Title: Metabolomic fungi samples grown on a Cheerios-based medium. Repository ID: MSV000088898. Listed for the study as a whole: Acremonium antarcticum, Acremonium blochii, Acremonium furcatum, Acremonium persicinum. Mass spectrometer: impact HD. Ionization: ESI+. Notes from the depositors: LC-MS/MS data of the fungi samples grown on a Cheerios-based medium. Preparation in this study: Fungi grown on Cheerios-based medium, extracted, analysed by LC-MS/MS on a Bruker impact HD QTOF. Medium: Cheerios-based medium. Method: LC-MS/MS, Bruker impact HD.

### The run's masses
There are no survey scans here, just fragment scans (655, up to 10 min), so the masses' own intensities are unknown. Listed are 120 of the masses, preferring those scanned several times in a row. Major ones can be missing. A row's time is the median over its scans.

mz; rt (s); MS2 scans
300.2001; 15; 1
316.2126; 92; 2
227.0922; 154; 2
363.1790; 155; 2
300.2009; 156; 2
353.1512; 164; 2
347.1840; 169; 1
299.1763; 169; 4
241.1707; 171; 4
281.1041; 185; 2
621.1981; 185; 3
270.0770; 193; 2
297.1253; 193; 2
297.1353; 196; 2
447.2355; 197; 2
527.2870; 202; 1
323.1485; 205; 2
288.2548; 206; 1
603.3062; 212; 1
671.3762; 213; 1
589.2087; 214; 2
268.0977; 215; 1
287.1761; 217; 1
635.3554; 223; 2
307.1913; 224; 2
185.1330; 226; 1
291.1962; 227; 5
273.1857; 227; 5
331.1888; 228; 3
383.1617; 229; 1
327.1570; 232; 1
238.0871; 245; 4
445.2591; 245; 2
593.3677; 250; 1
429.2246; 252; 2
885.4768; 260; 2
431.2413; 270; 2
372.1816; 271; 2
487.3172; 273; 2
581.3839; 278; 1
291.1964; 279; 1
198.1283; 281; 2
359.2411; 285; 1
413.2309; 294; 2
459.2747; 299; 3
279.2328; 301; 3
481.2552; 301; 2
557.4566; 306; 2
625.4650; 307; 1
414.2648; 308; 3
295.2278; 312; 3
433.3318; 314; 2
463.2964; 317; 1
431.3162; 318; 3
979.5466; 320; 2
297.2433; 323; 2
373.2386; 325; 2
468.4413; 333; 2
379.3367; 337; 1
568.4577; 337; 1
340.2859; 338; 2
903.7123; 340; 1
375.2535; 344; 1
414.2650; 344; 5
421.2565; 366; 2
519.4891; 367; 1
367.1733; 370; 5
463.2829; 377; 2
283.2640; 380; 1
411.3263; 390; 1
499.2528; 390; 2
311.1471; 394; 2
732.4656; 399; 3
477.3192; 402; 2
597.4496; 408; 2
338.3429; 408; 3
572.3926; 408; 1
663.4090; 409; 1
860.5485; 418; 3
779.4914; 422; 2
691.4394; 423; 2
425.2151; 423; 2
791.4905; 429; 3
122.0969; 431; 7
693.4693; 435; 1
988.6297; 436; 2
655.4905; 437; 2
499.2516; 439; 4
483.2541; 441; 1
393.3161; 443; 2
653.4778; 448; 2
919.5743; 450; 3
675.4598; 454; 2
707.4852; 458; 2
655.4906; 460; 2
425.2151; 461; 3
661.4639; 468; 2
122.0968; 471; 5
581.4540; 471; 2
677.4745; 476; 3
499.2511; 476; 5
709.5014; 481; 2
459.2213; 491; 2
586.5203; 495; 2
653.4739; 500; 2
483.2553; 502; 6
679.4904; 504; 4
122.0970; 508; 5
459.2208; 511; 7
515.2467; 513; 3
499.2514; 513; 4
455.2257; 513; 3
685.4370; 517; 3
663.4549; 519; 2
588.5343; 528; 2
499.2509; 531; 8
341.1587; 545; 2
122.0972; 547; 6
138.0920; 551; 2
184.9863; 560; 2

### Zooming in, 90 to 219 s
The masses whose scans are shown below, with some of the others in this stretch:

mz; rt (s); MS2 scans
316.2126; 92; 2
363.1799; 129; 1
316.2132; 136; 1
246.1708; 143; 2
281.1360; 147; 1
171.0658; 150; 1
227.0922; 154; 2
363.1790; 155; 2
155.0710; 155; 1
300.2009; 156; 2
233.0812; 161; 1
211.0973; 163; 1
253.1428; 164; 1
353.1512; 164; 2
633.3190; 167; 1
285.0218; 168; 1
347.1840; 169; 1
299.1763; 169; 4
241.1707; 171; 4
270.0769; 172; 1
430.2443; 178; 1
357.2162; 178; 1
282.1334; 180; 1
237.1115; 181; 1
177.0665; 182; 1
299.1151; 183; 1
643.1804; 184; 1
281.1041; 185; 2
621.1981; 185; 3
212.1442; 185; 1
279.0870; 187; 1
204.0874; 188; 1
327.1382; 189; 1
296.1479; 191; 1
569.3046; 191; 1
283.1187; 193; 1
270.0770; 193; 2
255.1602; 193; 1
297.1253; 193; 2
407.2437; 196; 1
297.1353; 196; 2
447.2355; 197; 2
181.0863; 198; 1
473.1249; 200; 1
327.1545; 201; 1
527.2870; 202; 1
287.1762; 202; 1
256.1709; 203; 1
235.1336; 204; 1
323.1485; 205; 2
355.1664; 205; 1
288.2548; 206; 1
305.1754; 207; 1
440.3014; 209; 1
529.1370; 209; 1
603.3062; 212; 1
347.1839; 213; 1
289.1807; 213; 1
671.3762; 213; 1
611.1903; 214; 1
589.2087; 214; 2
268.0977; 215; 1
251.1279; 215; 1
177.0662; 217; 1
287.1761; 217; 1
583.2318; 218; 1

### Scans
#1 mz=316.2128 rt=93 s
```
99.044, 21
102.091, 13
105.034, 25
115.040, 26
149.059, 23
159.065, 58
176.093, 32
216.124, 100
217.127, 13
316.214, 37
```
Tentatively COC(=O)CCC(=O)OCCN1C(C)(C)CC(O)CC1(C)C (C16H29NO5, [M+H]+). Confidence 0.52.
Candidates for C16H29NO5 [M+H]+, with the chance of each:
COC(=O)CCC(=O)OCCN1C(C)(C)CC(O)CC1(C)C, p=52%
C=C(CC(=O)OC)OOCCN1C(C)(C)CC(O)CC1(C)C, p=6%
COC(=O)CCC(=O)OCCN1C(C)(C)CCC(O)C1(C)C, p=3%
other, p=39%
Peaks:
m/z 99.044 C5H7O2+
m/z 102.091 C5H12NO+
m/z 105.034 C7H5O+
m/z 115.040 C5H7O3+
m/z 159.065 C7H11O4+
m/z 176.093 C7H14NO4+
m/z 216.124 C10H18NO4+
m/z 316.214 C16H30NO5+ precursor

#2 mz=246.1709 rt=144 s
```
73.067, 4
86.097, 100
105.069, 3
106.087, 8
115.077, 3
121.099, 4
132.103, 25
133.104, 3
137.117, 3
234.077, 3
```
Composition C12H24NO4+; not identified further. Confidence 1.00. Class: Carboxylic acids and derivatives.
Peaks:
m/z 86.097 C5H12N+
m/z 106.087 C4H12NO2+
m/z 132.103 C6H14NO2+

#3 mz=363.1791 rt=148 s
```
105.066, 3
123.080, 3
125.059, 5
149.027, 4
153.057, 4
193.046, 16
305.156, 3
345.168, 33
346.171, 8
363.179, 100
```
Ion formula probably C18H28NaO6+. Confidence 0.67.
Peaks:
m/z 125.059 C5H10NaO2+
m/z 345.168 C18H26NaO5+ (H2O lost)
m/z 363.179 C18H28NaO6+ precursor

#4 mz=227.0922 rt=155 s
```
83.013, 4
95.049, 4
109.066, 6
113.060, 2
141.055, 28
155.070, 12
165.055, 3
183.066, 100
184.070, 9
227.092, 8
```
Ion C11H15O5+, likely [M+H]+ of C11H14O5; structure open. Confidence 0.99. Class: Pyrans.
Candidates for C11H14O5 [M+H]+, with the chance of each:
Cc1c(O)c2c(oc1=O)C(C)(O)C(C)OC2, p=35%
pyrenocine S, COc1cc(=O)oc2c1COC(C)C2(C)O, p=12%
other, p=53%
Peaks:
m/z 109.066 C7H9O+
m/z 141.055 C7H9O3+ (C4H6O2 lost)
m/z 155.070 C8H11O3+ (C3H4O2 lost)
m/z 183.066 C9H11O4+ (C2H4O lost)
m/z 227.092 C11H15O5+ precursor

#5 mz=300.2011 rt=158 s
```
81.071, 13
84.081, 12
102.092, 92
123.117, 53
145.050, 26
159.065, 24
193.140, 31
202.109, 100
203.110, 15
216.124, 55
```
Likely magnesium adduct ion: MgC12H31NO4Na+. Confidence 0.56.

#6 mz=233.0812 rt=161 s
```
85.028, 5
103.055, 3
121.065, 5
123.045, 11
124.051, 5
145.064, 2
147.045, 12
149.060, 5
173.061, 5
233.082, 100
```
Composition C13H13O4+; not identified further. Confidence 0.96.
Candidates for C13H12O4 [M+H]+, with the chance of each:
2-[(3,5-dihydroxyphenyl)methyl]-6-methylpyran-4-one, Cc1cc(=O)cc(Cc2cc(O)cc(O)c2)o1, p=11%
other, p=89%
Peaks:
m/z 103.055 C8H7+
m/z 121.065 C8H9O+
m/z 147.045 C9H7O2+ (C4H6O2 lost)
m/z 149.060 C9H9O2+ (C4H4O2 lost)
m/z 173.061 C11H9O2+ (C2H4O2 lost)
m/z 233.082 C13H13O4+ precursor

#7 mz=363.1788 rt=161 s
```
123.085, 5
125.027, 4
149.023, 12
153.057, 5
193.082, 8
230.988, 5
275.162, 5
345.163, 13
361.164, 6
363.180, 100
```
Ion formula probably C18H28NaO6+.

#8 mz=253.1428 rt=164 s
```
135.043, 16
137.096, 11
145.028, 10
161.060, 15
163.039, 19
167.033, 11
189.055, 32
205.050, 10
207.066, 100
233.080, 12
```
Small ions: 137.096 C9H13O+.

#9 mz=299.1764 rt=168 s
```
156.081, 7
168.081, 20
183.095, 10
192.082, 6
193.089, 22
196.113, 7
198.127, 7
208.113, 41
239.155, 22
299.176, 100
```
Composition C18H23N2O2+; not identified further. Confidence 1.00. Class: Ergoline and derivatives.
Peaks:
m/z 156.081 C11H10N+
m/z 168.081 C12H10N+
m/z 193.089 C14H11N+•
m/z 196.113 C14H14N+
m/z 208.113 C15H14N+ (C3H9NO2 lost)
m/z 239.155 C16H19N2+ (C2H4O2 lost)
m/z 299.176 C18H23N2O2+ precursor

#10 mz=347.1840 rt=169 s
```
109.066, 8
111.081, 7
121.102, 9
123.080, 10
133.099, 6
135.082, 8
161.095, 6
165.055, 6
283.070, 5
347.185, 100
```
Ion formula probably C18H28NaO5+. Confidence 0.71.
Peaks:
m/z 109.066 C7H9O+
m/z 111.081 C7H11O+
m/z 121.102 C9H13+
m/z 123.080 C8H11O+
m/z 135.082 C9H11O+
m/z 161.095 C9H14NaO+
m/z 165.055 C9H9O3+
m/z 347.185 C18H28NaO5+ precursor

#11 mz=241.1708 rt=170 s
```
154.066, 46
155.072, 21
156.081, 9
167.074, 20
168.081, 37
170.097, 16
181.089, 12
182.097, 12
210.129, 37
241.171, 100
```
Tentatively Festuclavine, CC1CC2c3cccc4[nH]cc(c34)CC2N(C)C1 (C16H20N2, [M+H]+). Confidence 0.55.
Candidates for C16H20N2 [M+H]+, with the chance of each:
Festuclavine, CC1CC2c3cccc4[nH]cc(c34)CC2N(C)C1, p=55%
CNC1C(C)CC2Cc3c[nH]c4cccc(c34)C21 (in silico), p=3%
other, p=42%
Peaks:
m/z 154.066 C11H8N+ (C5H13N lost)
m/z 156.081 C11H10N+ (C5H11N lost)
m/z 167.074 C12H9N+•
m/z 168.081 C12H10N+ (C4H11N lost)
m/z 170.097 C12H12N+ (C4H9N lost)
m/z 181.089 C13H11N+•
m/z 182.097 C13H12N+ (C3H9N lost)
m/z 210.129 C15H16N+ (CH5N lost)
m/z 241.171 C16H21N2+ precursor

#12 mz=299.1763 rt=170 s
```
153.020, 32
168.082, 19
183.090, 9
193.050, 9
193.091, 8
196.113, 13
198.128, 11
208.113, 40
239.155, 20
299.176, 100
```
Composition C18H23N2O2+; not identified further. Confidence 0.96. Class: Ergoline and derivatives.
Peaks:
m/z 168.082 C12H10N+
m/z 196.113 C14H14N+
m/z 198.128 C14H16N+
m/z 208.113 C15H14N+ (C3H9NO2 lost)
m/z 239.155 C16H19N2+ (C2H4O2 lost)
m/z 299.176 C18H23N2O2+ precursor

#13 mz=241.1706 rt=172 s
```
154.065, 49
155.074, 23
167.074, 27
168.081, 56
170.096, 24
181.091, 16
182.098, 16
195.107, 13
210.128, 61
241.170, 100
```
Tentatively Festuclavine, CC1CC2c3cccc4[nH]cc(c34)CC2N(C)C1 (C16H20N2, [M+H]+). Confidence 0.54.
Candidates for C16H20N2 [M+H]+, with the chance of each:
Festuclavine, CC1CC2c3cccc4[nH]cc(c34)CC2N(C)C1, p=54%
CNC1C(C)CC2Cc3c[nH]c4cccc(c34)C21 (in silico), p=3%
other, p=43%
Peaks:
m/z 154.065 C11H8N+ (C5H13N lost)
m/z 155.074 C11H9N+•
m/z 167.074 C12H9N+•
m/z 168.081 C12H10N+ (C4H11N lost)
m/z 182.098 C13H12N+ (C3H9N lost)
m/z 210.128 C15H16N+ (CH5N lost)
m/z 241.170 C16H21N2+ precursor

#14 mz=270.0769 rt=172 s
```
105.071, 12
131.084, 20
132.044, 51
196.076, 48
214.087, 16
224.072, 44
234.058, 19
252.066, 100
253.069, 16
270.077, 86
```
Ion C15H12NO4+, likely [M+H]+ of C15H11NO4; structure open. Confidence 0.93.
Candidates for C15H11NO4 [M+H]+, with the chance of each:
O=C1Nc2ccc(O)cc2C1=Cc1ccc(O)c(O)c1, p=36%
3-[(3,4,5-trihydroxyphenyl)methylidene]-1H-indol-2-one, O=C1Nc2ccccc2C1=Cc1cc(O)c(O)c(O)c1, p=9%
2-(3,4-dihydroxyphenyl)-3-hydroxy-1H-quinolin-4-one, O=c1c(O)c(-c2ccc(O)c(O)c2)[nH]c2ccccc12, p=4%
3-[(2,3,4-trihydroxyphenyl)methylidene]-1H-indol-2-one, O=C1Nc2ccccc2C1=Cc1ccc(O)c(O)c1O, p=4%
other, p=47%
Peaks:
m/z 132.044 C8H6NO+
m/z 196.076 C13H10NO+ (C2H2O3 lost)
m/z 214.087 C13H12NO2+ (C2O2 lost)
m/z 224.072 C14H10NO2+ (CH2O2 lost)
m/z 252.066 C15H10NO3+ (H2O lost)
m/z 270.077 C15H12NO4+ precursor

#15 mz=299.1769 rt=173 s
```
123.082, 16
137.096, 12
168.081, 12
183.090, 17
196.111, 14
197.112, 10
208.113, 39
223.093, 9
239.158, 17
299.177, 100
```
Ion formula probably C18H23N2O2+. Confidence 0.83. Class: Ergoline and derivatives.
Peaks:
m/z 123.082 C8H11O+
m/z 137.096 C9H13O+
m/z 168.081 C12H10N+
m/z 208.113 C15H14N+ (C3H9NO2 lost)
m/z 299.177 C18H23N2O2+ precursor

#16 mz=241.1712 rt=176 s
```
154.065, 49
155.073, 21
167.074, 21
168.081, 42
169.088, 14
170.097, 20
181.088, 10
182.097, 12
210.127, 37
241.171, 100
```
Tentatively Festuclavine, CC1CC2c3cccc4[nH]cc(c34)CC2N(C)C1 (C16H20N2, [M+H]+). Confidence 0.55.
Candidates for C16H20N2 [M+H]+, with the chance of each:
Festuclavine, CC1CC2c3cccc4[nH]cc(c34)CC2N(C)C1, p=55%
CNC1C(C)CC2Cc3c[nH]c4cccc(c34)C21 (in silico), p=3%
other, p=42%
Peaks:
m/z 154.065 C11H8N+ (C5H13N lost)
m/z 167.074 C12H9N+•
m/z 168.081 C12H10N+ (C4H11N lost)
m/z 169.088 C12H11N+•
m/z 170.097 C12H12N+ (C4H9N lost)
m/z 182.097 C13H12N+ (C3H9N lost)
m/z 241.171 C16H21N2+ precursor

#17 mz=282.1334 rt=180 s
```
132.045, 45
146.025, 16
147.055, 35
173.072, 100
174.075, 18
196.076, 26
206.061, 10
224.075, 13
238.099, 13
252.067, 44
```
Ion formula probably C14H20NO5+. This scan alone may not settle the call. Much of the strong signal is not assigned to this ion.

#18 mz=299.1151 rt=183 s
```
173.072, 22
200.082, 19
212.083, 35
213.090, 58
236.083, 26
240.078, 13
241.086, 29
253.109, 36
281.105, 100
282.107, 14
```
Ion C15H15N4O3+, likely [M+H]+ of C15H14N4O3; structure open. Confidence 0.93.
Candidates for C15H14N4O3 [M+H]+, with the chance of each:
CC1(O)NC(=O)C(CCC#N)n2c1nc1ccccc1c2=O (in silico), p=12%
other, p=88%
Peaks:
m/z 173.072 C10H9N2O+
m/z 200.082 C11H10N3O+ (C4H5NO2 lost)
m/z 212.083 C12H10N3O+ (C3H5NO2 lost)
m/z 213.090 C12H11N3O+•
m/z 236.083 C14H10N3O+ (CH5NO2 lost)
m/z 240.078 C13H10N3O2+ (C2H5NO lost)
m/z 241.086 C13H11N3O2+•
m/z 253.109 C14H13N4O+ (CH2O2 lost)
m/z 281.105 C15H13N4O2+ (H2O lost)

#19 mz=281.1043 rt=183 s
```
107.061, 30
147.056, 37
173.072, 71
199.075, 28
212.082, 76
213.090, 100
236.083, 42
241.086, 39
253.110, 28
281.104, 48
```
Elutes with scan 18, and the two masses fit one molecule, C15H14N4O3, as [M+H]+ there and [M+H-H2O]+ here. So this ion is probably C15H13N4O2+.
Peaks:
m/z 107.061 C6H7N2+
m/z 147.056 C8H7N2O+
m/z 173.072 C10H9N2O+
m/z 212.082 C12H10N3O+ (C3H3NO lost)
m/z 213.090 C12H11N3O+•
m/z 236.083 C14H10N3O+ (CH3NO lost)
m/z 241.086 C13H11N3O2+•
m/z 253.110 C14H13N4O+ (CO lost)
m/z 281.104 C15H13N4O2+ precursor

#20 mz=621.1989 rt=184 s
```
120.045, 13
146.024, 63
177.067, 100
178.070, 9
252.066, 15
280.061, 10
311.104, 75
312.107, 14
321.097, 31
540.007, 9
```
Ion formula probably C34H29N4O8+. Confidence 0.75.
Peaks:
m/z 120.045 C7H6NO+
m/z 177.067 C9H9N2O2+
m/z 252.066 C15H10NO3+
m/z 280.061 C16H10NO4+
m/z 311.104 C17H15N2O4+
m/z 321.097 C14H15N3O6+•

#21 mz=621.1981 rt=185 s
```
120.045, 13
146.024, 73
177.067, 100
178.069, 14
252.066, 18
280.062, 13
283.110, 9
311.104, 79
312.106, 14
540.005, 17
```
Ion formula probably C34H29N4O8+. Confidence 0.75.
Peaks:
m/z 120.045 C7H6NO+
m/z 177.067 C9H9N2O2+
m/z 252.066 C15H10NO3+
m/z 280.062 C16H10NO4+
m/z 283.110 C16H15N2O3+
m/z 311.104 C17H15N2O4+

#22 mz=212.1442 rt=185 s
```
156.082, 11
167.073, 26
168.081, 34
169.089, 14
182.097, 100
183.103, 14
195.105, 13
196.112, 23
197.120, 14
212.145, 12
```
Composition C15H18N+; not identified further. Confidence 0.99.
Peaks:
m/z 156.082 C11H10N+ (C4H8 lost)
m/z 168.081 C12H10N+ (C3H8 lost)
m/z 169.089 C12H11N+•
m/z 182.097 C13H12N+ (C2H6 lost)
m/z 196.112 C14H14N+ (CH4 lost)
m/z 197.120 C14H15N+•
m/z 212.145 C15H18N+ precursor

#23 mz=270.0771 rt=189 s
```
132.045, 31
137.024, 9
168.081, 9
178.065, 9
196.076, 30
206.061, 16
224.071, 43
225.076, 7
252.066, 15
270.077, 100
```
Ion C15H12NO4+, likely [M+H]+ of C15H11NO4; structure open. Confidence 0.96.
Peaks:
m/z 132.045 C8H6NO+
m/z 137.024 C7H5O3+
m/z 196.076 C13H10NO+ (C2H2O3 lost)
m/z 206.061 C14H8NO+ (CH2O2 + H2O lost)
m/z 224.071 C14H10NO2+ (CH2O2 lost)
m/z 252.066 C15H10NO3+ (H2O lost)
m/z 270.077 C15H12NO4+ precursor

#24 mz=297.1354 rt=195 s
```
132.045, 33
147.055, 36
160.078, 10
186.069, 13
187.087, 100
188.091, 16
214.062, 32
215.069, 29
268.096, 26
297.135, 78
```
Ion formula probably C16H17N4O2+. Confidence 0.70.
Peaks:
m/z 132.045 C8H6NO+
m/z 147.055 C8H7N2O+
m/z 186.069 C12H10O2+•
m/z 187.087 C11H11N2O+
m/z 214.062 C11H8N3O2+ (C5H9N lost)
m/z 268.096 C14H12N4O2+•
m/z 297.135 C16H17N4O2+ precursor

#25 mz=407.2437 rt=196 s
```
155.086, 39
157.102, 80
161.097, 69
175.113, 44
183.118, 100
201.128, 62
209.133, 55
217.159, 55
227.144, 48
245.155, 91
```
Ion C23H35O6+, likely [M+H]+ of C23H34O6; structure open. Confidence 0.97.
Candidates for C23H34O6 [M+H]+, with the chance of each:
CCC(C)C(=O)OC1CCC=C2C=C(O)C(C)C(CCC3CC(O)CC(=O)O3)C21 (in silico), p=5%
pravastatin lactone, CCC(C)C(=O)OC1CC(O)C=C2C=CC(C)C(CCC3CC(O)CC(=O)O3)C21, p=5%
other, p=90%
Peaks:
m/z 155.086 C12H11+
m/z 157.102 C12H13+
m/z 161.097 C11H13O+
m/z 175.113 C12H15O+
m/z 183.118 C14H15+
m/z 201.128 C14H17O+
m/z 209.133 C16H17+
m/z 217.159 C15H21O+
m/z 227.144 C16H19O+
m/z 245.155 C16H21O2+

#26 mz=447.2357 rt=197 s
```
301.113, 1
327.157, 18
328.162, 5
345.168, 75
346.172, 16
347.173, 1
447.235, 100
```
Ion C23H36NaO7+, likely [M+Na]+ of C23H36O7; structure open. This scan alone may not settle the call. Confidence 0.74.
Candidates for C23H36O7 [M+Na]+, with the chance of each:
pravastatin, CCC(C)C(=O)OC1CC(O)C=C2C=CC(C)C(CCC(O)CC(O)CC(=O)O)C21, p=21%
CCC(C)C(=O)OC1CC=CC2=CC(O)C(C)C(CCC(O)CC(O)CC(=O)O)C21, p=5%
other, p=74%
Peaks:
m/z 345.168 C18H26NaO5+
m/z 447.235 C23H36NaO7+ precursor

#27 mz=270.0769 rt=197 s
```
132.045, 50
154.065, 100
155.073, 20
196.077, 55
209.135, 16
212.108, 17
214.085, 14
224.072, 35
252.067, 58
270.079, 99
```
Composition C15H12NO4+; not identified further. Confidence 0.99.
Candidates for C15H11NO4 [M+H]+, with the chance of each:
Cc1cccc2[nH]cc(C3=C(O)C(=O)C=C(O)C3=O)c12, p=6%
Cc1[nH]c2ccccc2c1C1=C(O)C(=O)C=C(O)C1=O, p=6%
other, p=88%
Peaks:
m/z 132.045 C8H6NO+
m/z 154.065 C11H8N+
m/z 155.073 C11H9N+•
m/z 196.077 C13H10NO+ (C2H2O3 lost)
m/z 224.072 C14H10NO2+ (CH2O2 lost)
m/z 252.067 C15H10NO3+ (H2O lost)
m/z 270.079 C15H12NO4+ precursor

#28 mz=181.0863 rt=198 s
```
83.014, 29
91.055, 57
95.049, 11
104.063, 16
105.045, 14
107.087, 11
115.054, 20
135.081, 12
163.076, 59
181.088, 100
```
Ion C10H13O3+, likely [M+H]+ of C10H12O3; structure open. Confidence 0.94.
Candidates for C10H12O3 [M+H]+, with the chance of each:
desmethylnectriapyrone, CC=C(C)c1cc(O)c(C)c(=O)o1, p=21%
6-ethyl-2,4-dihydroxy-3-methylbenzaldehyde, CCc1cc(O)c(C)c(O)c1C=O, p=5%
other, p=74%
Peaks:
m/z 83.014 C4H3O2+ (C6H10O lost)
m/z 91.055 C7H7+ (C3H6O3 lost)
m/z 95.049 C6H7O+ (C4H6O2 lost)
m/z 104.063 C8H8+•
m/z 107.087 C8H11+ (C2H2O3 lost)
m/z 115.054 C9H7+
m/z 135.081 C9H11O+ (CH2O2 lost)
m/z 163.076 C10H11O2+ (H2O lost)
m/z 181.088 C10H13O3+ precursor

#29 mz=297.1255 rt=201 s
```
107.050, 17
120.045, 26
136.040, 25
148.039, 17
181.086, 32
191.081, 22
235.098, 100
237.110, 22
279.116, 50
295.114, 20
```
Ion formula probably C17H17N2O3+. This scan alone may not settle the call.

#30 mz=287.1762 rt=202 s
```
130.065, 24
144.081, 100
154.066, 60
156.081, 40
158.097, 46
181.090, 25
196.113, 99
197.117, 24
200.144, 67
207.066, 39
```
Ion C17H23N2O2+, likely [M+H]+ of C17H22N2O2; structure open. Confidence 0.99.
Candidates for C17H22N2O2 [M+H]+, with the chance of each:
CNC(Cc1c[nH]c2cccc(CC=C(C)C)c12)C(=O)O, p=13%
CC(C)CC1c2[nH]c3ccccc3c2CC(C(=O)O)N1C (in silico), p=7%
other, p=80%
Peaks:
m/z 130.065 C9H8N+
m/z 144.081 C10H10N+
m/z 154.066 C11H8N+
m/z 156.081 C11H10N+
m/z 158.097 C11H12N+
m/z 196.113 C14H14N+ (C3H9NO2 lost)
m/z 200.144 C14H18N+ (C3H5NO2 lost)

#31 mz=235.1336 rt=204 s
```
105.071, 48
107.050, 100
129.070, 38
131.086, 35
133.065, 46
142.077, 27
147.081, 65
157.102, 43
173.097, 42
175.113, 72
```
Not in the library, but it fragments like Azuleno[6,5-b]furan-2,6(3H,4H)-dione, 3a,7,7a,8,9,9a-hexahydro-5,8-dimethyl-3-methylene-, (3aR,7aS,8S,9aR)- (C=C1C(=O)OC2CC(C)=C3CC(=O)C(C)C3CC12) offset by -12.0000 = -C. Ion C14H19O3+, neutral C14H18O3. The formula is firmer than the structure.
Peaks:
m/z 105.071 C8H9+
m/z 129.070 C10H9+
m/z 131.086 C10H11+
m/z 133.065 C9H9O+
m/z 147.081 C10H11O+ (C4H8O2 lost)
m/z 157.102 C12H13+ (C2H6O3 lost)
m/z 173.097 C12H13O+ (C2H6O2 lost)
m/z 175.113 C12H15O+ (C2H4O2 lost)

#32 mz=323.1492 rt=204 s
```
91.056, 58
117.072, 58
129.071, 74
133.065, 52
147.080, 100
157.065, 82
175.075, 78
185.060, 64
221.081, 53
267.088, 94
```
Ion formula probably C17H23O6+. Confidence 0.79.
Peaks:
m/z 129.071 C10H9+
m/z 133.065 C9H9O+
m/z 147.080 C10H11O+
m/z 157.065 C11H9O+
m/z 175.075 C11H11O2+
m/z 221.081 C12H13O4+
m/z 267.088 C13H15O6+ (C4H8 lost)

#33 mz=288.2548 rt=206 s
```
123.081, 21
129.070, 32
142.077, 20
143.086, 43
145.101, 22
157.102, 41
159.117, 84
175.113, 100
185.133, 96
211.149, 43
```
Unknown.

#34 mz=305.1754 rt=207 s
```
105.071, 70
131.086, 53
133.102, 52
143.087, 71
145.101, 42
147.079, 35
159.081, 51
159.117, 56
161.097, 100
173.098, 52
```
Composition C18H25O4+; not identified further. Confidence 0.98.
Peaks:
m/z 105.071 C8H9+
m/z 131.086 C10H11+
m/z 133.102 C10H13+
m/z 143.087 C11H11+
m/z 145.101 C11H13+
m/z 159.081 C11H11O+
m/z 159.117 C12H15+
m/z 161.097 C11H13O+
m/z 173.098 C12H13O+

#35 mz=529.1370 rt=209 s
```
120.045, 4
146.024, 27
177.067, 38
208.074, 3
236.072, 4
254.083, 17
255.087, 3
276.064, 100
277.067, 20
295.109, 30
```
Tentative formulas, best first: C27H21N4O8+ 0.11.

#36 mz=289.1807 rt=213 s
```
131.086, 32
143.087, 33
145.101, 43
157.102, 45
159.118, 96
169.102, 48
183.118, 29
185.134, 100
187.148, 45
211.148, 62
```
Composition C18H25O3+; not identified further. Confidence 0.99.
Candidates for C18H26O4 [M+H-H2O]+, with the chance of each:
Compactin diol lactone, CC1C=CC2=CCCC(O)C2C1CCC1CC(O)CC(=O)O1, p=10%
CC1C=C2C=CCC(CCC3CC(O)CC(=O)O3)C2C(O)C1, p=7%
other, p=83%
Peaks:
m/z 131.086 C10H11+
m/z 143.087 C11H11+
m/z 145.101 C11H13+
m/z 157.102 C12H13+
m/z 159.118 C12H15+
m/z 169.102 C13H13+
m/z 183.118 C14H15+
m/z 185.134 C14H17+
m/z 211.148 C16H19+ (C2H6O3 lost)

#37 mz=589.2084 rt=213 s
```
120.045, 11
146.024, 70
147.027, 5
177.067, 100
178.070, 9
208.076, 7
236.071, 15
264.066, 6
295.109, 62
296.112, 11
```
Composition C34H29N4O6+; not identified further. Confidence 0.93. Class: Benzodiazepines.
Peaks:
m/z 120.045 C7H6NO+
m/z 177.067 C9H9N2O2+
m/z 208.076 C14H10NO+
m/z 236.071 C15H10NO2+
m/z 295.109 C17H15N2O3+

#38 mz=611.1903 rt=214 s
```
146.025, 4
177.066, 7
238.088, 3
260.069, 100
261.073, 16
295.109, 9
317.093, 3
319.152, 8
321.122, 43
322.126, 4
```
Ion formula probably C34H28N4NaO6+. Another ion of the same compound would help confirm this. Confidence 0.89.
Peaks:
m/z 177.066 C9H9N2O2+
m/z 260.069 C15H11NNaO2+
m/z 295.109 C17H15N2O3+

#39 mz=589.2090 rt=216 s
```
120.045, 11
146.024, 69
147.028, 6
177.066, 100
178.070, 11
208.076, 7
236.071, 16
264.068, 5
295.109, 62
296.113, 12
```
Composition C34H29N4O6+; not identified further. Confidence 0.93. Class: Benzodiazepines.
Peaks:
m/z 120.045 C7H6NO+
m/z 177.066 C9H9N2O2+
m/z 208.076 C14H10NO+
m/z 236.071 C15H10NO2+
m/z 295.109 C17H15N2O3+

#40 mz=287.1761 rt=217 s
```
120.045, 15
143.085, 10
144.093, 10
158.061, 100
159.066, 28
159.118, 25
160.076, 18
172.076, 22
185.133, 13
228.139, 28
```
Ion C17H23N2O2+, likely [M+H]+ of C17H22N2O2; structure open. Confidence 0.79.
Candidates for C17H22N2O2 [M+H]+, with the chance of each:
Brocaeloid A, C=CC(C)(C)C1Nc2ccccc2C(=O)C1CNC(C)=O, p=22%
other, p=78%
Peaks:
m/z 120.045 C7H6NO+
m/z 158.061 C10H8NO+
m/z 159.118 C12H15+
m/z 160.076 C10H10NO+
m/z 172.076 C11H10NO+
m/z 185.133 C14H17+
m/z 228.139 C15H18NO+ (C2H5NO lost)

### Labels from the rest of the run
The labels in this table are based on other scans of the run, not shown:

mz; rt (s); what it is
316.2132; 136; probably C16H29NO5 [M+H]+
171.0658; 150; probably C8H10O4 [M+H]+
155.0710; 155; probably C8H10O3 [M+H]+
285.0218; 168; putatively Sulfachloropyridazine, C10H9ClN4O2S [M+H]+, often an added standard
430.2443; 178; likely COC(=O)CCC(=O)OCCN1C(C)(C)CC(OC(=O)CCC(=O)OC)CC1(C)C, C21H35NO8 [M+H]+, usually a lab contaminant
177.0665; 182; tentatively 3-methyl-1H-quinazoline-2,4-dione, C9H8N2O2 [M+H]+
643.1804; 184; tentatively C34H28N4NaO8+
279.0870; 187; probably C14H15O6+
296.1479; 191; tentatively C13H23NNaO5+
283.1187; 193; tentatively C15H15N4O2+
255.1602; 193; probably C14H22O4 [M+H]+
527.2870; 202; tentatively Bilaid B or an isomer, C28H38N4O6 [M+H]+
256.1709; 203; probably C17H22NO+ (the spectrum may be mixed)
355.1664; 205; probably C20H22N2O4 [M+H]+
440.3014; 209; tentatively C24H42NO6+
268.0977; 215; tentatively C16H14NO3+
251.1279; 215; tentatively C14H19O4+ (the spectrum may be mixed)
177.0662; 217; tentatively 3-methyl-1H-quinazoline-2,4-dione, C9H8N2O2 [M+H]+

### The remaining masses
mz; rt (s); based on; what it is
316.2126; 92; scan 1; tentatively COC(=O)CCC(=O)OCCN1C(C)(C)CC(O)CC1(C)C, C16H29NO5 [M+H]+, usually a lab contaminant
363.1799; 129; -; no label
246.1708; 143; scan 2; C12H24NO4+
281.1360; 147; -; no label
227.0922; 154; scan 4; probably C11H14O5 [M+H]+
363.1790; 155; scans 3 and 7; tentatively C18H28NaO6+
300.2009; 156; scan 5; probably a magnesium adduct ion
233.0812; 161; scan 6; C13H13O4+
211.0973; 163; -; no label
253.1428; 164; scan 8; no label
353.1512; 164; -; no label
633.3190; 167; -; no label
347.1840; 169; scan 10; tentatively C18H28NaO5+
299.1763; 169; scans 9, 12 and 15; C18H23N2O2+
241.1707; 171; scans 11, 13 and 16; tentatively Festuclavine, C16H20N2 [M+H]+
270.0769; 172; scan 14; probably C15H11NO4 [M+H]+
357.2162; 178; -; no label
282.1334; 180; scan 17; tentatively C14H20NO5+ (the spectrum may be mixed)
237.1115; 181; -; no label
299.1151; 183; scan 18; probably C15H14N4O3 [M+H]+
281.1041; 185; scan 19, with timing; probably [M+H-H2O]+ of the molecule that gives 299.1151 (C15H14N4O3)
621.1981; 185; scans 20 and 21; tentatively C34H29N4O8+
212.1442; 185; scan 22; C15H18N+
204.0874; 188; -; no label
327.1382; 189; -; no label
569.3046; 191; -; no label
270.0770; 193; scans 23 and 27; probably C15H11NO4 [M+H]+
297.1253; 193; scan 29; tentatively C17H17N2O3+
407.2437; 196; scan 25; probably C23H34O6 [M+H]+
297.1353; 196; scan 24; tentatively C16H17N4O2+
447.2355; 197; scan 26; probably C23H36O7 [M+Na]+
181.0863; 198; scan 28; probably C10H12O3 [M+H]+
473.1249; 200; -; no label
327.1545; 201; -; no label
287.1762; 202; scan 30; probably C17H22N2O2 [M+H]+
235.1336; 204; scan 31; C14H19O3+
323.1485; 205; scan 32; tentatively C17H23O6+
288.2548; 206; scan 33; no label
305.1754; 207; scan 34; C18H25O4+
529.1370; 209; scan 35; no label
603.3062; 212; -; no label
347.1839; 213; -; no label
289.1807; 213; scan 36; C18H25O3+
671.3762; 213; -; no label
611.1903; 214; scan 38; tentatively C34H28N4NaO6+
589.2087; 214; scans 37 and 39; C34H29N4O6+
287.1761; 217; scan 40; probably C17H22N2O2 [M+H]+
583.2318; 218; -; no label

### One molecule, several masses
- At 183 s, 2 masses probably come from one molecule, C15H14N4O3: 299.1151 [M+H]+ and 281.1041 [M+H-H2O]+.